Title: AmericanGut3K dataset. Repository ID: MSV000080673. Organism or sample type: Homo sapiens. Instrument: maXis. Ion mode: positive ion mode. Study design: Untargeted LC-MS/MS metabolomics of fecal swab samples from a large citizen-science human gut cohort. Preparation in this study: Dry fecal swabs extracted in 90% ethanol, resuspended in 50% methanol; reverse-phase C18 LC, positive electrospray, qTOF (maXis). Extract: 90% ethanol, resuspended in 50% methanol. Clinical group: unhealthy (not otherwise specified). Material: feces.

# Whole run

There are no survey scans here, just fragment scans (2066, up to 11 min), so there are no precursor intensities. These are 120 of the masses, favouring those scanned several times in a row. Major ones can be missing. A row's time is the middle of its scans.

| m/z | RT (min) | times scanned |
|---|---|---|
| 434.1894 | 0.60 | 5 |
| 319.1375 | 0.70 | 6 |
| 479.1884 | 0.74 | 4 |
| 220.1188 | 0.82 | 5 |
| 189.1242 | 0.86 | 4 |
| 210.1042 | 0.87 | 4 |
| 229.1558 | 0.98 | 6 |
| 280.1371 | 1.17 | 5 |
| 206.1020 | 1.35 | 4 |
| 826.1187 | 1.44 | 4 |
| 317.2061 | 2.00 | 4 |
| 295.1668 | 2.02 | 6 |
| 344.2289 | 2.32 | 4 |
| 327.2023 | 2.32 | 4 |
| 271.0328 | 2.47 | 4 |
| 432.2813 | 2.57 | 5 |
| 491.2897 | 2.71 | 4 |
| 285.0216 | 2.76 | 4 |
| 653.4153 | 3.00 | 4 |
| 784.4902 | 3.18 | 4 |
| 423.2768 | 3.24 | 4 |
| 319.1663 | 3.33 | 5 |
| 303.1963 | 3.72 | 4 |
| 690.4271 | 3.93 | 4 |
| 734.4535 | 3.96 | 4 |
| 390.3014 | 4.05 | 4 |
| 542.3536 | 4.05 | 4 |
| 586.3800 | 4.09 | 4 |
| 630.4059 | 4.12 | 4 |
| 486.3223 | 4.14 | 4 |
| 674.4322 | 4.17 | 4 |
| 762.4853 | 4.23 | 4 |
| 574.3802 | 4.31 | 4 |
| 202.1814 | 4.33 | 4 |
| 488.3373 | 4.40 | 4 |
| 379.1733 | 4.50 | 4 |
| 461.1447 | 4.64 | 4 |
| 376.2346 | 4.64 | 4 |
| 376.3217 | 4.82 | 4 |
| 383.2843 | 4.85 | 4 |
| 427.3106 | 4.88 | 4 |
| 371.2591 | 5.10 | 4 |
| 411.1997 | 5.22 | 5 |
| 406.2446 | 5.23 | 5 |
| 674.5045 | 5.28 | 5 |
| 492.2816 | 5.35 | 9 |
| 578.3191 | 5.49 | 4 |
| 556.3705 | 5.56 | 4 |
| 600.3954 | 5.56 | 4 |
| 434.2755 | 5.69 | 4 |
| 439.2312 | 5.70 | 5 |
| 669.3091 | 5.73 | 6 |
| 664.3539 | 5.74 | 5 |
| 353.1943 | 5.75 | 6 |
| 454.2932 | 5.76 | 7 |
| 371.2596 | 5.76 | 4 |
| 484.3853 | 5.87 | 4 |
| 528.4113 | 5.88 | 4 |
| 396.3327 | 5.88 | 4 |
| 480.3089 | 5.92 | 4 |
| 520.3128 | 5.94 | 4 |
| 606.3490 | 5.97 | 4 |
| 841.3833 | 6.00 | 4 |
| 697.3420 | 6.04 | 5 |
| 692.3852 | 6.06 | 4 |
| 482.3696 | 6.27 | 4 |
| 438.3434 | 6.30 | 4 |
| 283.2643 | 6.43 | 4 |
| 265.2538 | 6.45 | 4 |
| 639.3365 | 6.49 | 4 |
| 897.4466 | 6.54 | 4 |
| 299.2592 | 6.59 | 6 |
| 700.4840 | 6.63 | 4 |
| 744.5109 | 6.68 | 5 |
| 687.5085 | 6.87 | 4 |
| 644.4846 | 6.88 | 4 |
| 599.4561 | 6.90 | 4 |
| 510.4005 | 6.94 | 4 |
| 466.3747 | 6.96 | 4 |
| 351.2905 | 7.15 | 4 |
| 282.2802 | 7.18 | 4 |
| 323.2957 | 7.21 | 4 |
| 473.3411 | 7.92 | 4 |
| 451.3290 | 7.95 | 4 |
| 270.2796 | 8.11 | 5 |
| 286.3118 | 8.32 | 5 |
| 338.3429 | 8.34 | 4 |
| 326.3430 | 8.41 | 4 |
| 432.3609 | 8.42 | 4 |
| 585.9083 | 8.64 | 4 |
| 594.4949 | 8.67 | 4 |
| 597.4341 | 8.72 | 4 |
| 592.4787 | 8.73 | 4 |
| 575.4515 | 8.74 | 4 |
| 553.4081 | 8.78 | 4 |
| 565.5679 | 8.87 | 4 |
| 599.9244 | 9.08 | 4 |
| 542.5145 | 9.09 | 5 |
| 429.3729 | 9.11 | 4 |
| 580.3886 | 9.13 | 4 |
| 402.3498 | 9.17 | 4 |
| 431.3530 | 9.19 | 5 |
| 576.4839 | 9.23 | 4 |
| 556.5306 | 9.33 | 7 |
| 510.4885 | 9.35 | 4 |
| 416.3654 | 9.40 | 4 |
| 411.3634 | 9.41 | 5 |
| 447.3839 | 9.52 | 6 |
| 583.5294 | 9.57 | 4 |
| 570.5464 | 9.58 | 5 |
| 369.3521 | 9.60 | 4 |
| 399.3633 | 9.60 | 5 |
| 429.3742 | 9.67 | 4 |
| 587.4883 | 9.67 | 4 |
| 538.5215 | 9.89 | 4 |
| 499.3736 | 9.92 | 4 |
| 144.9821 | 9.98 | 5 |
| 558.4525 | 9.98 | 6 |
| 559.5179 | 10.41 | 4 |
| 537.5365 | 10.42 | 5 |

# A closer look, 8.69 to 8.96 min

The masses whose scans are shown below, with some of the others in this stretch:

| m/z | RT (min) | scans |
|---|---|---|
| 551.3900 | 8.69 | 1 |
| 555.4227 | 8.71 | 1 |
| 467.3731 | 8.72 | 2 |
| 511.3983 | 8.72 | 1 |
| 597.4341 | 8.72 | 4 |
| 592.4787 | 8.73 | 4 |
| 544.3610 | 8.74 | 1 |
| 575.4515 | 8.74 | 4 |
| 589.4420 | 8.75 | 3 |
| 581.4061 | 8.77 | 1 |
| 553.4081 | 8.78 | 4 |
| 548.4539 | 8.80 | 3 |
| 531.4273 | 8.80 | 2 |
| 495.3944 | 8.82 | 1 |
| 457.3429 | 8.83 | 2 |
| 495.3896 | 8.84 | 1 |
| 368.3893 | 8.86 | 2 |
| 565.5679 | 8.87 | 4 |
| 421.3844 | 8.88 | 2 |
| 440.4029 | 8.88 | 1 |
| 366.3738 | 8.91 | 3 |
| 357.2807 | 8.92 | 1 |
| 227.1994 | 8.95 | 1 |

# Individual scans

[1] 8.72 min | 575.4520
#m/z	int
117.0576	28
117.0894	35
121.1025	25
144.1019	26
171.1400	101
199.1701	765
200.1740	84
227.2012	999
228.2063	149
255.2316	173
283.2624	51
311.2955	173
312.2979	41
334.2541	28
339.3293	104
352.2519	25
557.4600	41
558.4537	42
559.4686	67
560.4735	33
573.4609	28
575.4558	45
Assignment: Tentative composition C32H63O8+. This scan alone may not settle the call.
Annotated peaks: 199.1701 C12H23O2+; 227.2012 C14H27O2+; 255.2316 C16H31O2+; 283.2624 C18H35O2+; 311.2955 C20H39O2+; 575.4558 C32H63O8+ precursor

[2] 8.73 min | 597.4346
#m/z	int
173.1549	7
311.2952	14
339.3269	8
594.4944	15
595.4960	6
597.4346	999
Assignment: Tentative composition C32H62NaO8+. This ion alone may not settle the call.

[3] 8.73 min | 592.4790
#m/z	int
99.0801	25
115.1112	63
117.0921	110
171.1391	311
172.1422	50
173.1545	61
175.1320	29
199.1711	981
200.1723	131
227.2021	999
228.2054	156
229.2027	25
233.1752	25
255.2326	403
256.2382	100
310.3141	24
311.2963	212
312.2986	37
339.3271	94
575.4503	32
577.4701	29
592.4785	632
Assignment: Tentative composition C32H66NO8+. This ion alone may not settle the call.

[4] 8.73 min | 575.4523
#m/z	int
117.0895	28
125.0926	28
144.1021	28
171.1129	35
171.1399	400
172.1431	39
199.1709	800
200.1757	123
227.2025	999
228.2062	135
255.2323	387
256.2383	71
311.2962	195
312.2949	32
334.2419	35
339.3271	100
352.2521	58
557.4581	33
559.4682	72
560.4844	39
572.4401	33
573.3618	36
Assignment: Composition C32H63O8+; not identified further. This scan alone may not settle the call.

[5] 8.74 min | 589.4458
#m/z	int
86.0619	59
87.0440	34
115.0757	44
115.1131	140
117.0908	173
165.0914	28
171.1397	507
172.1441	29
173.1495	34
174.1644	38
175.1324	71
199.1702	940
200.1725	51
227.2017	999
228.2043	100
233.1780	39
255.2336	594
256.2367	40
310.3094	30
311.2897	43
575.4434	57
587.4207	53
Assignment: Tentative composition C36H61O6+. This scan alone may not settle the call.

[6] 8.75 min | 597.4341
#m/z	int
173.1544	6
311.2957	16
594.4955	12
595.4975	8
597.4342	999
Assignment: Tentative composition C32H62NaO8+. This ion alone may not settle the call.
Annotated peaks: 173.1544 C10H21O2+; 311.2957 C20H39O2+; 597.4342 C32H62NaO8+ precursor

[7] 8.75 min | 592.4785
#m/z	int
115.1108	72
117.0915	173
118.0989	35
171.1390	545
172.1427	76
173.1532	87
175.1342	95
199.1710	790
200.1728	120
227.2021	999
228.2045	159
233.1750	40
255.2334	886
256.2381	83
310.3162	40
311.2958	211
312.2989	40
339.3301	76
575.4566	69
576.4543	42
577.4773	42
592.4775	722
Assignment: Tentative composition C32H66NO8+. This ion alone may not settle the call.

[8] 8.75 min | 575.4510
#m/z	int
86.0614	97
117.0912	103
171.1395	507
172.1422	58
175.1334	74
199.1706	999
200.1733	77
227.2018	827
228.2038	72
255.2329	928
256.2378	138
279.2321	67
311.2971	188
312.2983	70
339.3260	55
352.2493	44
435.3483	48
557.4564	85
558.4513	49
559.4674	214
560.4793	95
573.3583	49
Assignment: Composition C32H63O8+; not identified further. This scan alone may not settle the call.

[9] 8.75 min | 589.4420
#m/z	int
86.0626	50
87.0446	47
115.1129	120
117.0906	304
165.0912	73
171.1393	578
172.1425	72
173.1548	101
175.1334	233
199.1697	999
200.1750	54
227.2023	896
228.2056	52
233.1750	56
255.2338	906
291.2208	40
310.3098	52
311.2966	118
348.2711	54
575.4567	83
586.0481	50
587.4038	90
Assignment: Tentative composition C36H61O6+. This scan alone may not settle the call.

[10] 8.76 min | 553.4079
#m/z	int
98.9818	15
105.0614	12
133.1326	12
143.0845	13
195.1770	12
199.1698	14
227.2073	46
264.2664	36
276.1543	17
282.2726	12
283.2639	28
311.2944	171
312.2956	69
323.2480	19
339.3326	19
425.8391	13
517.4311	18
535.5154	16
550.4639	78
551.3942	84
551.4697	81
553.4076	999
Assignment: Tentative composition C30H58NaO7+. This ion alone may not settle the call.

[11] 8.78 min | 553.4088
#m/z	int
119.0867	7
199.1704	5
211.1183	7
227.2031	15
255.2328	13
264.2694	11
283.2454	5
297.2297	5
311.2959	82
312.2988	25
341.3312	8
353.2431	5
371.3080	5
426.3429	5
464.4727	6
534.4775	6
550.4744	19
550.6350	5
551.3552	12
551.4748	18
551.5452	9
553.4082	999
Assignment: Composition C30H58NaO7+; not identified further. This ion alone may not settle the call.

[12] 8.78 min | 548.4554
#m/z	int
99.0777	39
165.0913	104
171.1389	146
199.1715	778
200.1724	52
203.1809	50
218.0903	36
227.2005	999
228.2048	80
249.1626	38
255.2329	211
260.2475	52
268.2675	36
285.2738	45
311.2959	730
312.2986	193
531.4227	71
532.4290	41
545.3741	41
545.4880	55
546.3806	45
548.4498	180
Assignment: Tentative composition C30H62NO7+. This scan alone may not settle the call.

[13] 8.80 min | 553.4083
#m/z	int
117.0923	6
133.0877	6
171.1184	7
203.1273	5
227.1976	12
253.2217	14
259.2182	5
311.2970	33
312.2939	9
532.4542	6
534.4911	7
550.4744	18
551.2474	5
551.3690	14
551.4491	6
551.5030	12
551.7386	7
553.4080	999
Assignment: Composition C30H58NaO7+; not identified further. This ion alone may not settle the call.

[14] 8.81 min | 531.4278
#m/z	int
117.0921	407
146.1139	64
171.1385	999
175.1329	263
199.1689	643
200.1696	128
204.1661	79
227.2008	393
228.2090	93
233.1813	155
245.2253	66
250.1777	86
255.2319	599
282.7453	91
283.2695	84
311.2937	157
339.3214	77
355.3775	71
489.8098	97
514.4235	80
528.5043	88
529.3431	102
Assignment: Composition C30H59O7+; not identified further. This scan alone may not settle the call.
Annotated peaks: 171.1385 C10H19O2+; 175.1329 C9H19O3+; 199.1689 C12H23O2+; 227.2008 C14H27O2+; 245.2253 C18H29+; 255.2319 C16H31O2+; 311.2937 C20H39O2+

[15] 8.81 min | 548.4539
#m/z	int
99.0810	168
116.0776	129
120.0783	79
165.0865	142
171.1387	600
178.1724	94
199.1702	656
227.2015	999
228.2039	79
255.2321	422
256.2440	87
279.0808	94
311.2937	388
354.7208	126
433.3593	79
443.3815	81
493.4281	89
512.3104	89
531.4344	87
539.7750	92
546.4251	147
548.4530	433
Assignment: Tentative composition C30H62NO7+. This scan alone may not settle the call.
Annotated peaks: 99.0810 C6H11O+; 171.1387 C10H19O2+; 227.2015 C14H27O2+; 255.2321 C16H31O2+; 311.2937 C20H39O2+; 548.4530 C30H62NO7+ precursor

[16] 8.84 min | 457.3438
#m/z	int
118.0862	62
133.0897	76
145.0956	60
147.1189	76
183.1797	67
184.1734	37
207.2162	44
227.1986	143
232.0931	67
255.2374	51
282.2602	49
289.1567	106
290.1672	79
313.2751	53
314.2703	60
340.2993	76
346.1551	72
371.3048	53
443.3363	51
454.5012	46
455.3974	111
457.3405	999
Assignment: Tentative composition C28H45N2O3+. This scan alone may not settle the call.

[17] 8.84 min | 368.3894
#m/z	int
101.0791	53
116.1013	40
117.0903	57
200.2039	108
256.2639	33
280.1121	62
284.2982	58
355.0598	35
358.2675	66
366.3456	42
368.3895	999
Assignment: Composition C24H50NO+; not identified further. This scan alone may not settle the call.

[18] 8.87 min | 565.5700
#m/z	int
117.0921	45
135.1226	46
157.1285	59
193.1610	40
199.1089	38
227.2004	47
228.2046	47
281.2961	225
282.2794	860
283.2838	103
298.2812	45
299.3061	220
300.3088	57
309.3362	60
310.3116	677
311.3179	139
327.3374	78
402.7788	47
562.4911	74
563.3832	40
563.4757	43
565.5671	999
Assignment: [M+H]+ of C36H72N2O2; a weak lead is N-[2-(hexadecanoylamino)ethyl]octadecanamide, CCCCCCCCCCCCCCCCCC(=O)NCCNC(=O)CCCCCCCCCCCCCCC or something close to it.
Annotated peaks: 227.2004 C14H27O2+; 281.2961 C18H37N2+; 282.2794 C18H36NO+; 299.3061 C18H39N2O+; 310.3116 C20H40NO+; 327.3374 C20H43N2O+; 565.5671 C36H73N2O2+ precursor

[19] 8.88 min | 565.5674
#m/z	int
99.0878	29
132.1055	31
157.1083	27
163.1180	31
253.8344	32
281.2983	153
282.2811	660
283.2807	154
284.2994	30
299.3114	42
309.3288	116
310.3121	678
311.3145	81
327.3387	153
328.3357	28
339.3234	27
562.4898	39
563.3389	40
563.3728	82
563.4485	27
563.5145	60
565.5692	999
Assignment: Composition C36H73N2O2+; not identified further. This scan alone may not settle the call.

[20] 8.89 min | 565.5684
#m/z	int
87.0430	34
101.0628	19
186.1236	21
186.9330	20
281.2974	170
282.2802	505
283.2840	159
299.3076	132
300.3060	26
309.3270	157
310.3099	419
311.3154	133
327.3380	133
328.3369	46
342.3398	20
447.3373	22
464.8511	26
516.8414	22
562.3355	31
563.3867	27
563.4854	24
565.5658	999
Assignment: Likely N-[2-(hexadecanoylamino)ethyl]octadecanamide, CCCCCCCCCCCCCCCCCC(=O)NCCNC(=O)CCCCCCCCCCCCCCC or a close isomer (C36H72N2O2, [M+H]+). This scan alone may not settle the call.
Annotated peaks: 87.0430 C4H7O2+; 282.2802 C18H36NO+; 309.3270 C20H41N2+; 310.3099 C20H40NO+; 327.3380 C20H43N2O+; 565.5658 C36H73N2O2+ precursor

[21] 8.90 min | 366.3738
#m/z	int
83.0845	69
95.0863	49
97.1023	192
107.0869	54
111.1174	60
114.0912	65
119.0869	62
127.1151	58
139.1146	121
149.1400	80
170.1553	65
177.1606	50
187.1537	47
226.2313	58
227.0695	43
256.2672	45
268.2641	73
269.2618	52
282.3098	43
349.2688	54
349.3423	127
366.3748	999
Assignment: Tentative composition C24H48NO+. This scan alone may not settle the call.

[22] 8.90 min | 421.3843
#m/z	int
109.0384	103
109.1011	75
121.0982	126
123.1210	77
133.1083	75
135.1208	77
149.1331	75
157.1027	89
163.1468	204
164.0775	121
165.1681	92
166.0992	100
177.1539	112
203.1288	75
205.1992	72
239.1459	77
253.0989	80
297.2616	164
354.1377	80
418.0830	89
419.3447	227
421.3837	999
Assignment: Tentative composition C31H49+. This scan alone may not settle the call.

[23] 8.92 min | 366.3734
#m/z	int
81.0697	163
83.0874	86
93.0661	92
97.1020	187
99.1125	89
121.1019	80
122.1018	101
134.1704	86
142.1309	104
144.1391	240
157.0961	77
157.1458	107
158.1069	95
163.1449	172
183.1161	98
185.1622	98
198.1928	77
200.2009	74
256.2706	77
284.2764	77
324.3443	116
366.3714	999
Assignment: Tentative composition C24H48NO+.

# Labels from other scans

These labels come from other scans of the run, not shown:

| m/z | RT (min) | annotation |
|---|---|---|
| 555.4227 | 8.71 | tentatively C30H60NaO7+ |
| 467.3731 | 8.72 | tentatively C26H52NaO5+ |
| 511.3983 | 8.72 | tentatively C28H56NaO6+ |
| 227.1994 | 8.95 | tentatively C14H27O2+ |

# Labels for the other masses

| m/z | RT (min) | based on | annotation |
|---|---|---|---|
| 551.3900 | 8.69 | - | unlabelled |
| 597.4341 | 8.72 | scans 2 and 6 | tentatively C32H62NaO8+ |
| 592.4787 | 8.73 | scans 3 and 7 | tentatively C32H66NO8+ |
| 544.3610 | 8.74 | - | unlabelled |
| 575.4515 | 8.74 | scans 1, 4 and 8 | tentatively C32H63O8+ |
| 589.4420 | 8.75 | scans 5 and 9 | tentatively C36H61O6+ |
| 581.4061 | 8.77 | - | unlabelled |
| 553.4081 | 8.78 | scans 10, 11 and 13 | tentatively C30H58NaO7+ |
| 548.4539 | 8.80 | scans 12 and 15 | tentatively C30H62NO7+ |
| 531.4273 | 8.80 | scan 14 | probably C30H59O7+ |
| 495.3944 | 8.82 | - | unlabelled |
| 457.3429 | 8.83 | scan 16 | tentatively C28H45N2O3+ |
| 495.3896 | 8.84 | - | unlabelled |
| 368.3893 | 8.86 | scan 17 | probably C24H50NO+ |
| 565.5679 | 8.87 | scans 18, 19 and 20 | likely N-[2-(hexadecanoylamino)ethyl]octadecanamide or an isomer, C36H72N2O2 [M+H]+, usually a lab contaminant |
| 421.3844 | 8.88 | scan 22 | tentatively C31H49+ |
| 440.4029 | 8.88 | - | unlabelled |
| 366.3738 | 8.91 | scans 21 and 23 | tentatively C24H48NO+ |
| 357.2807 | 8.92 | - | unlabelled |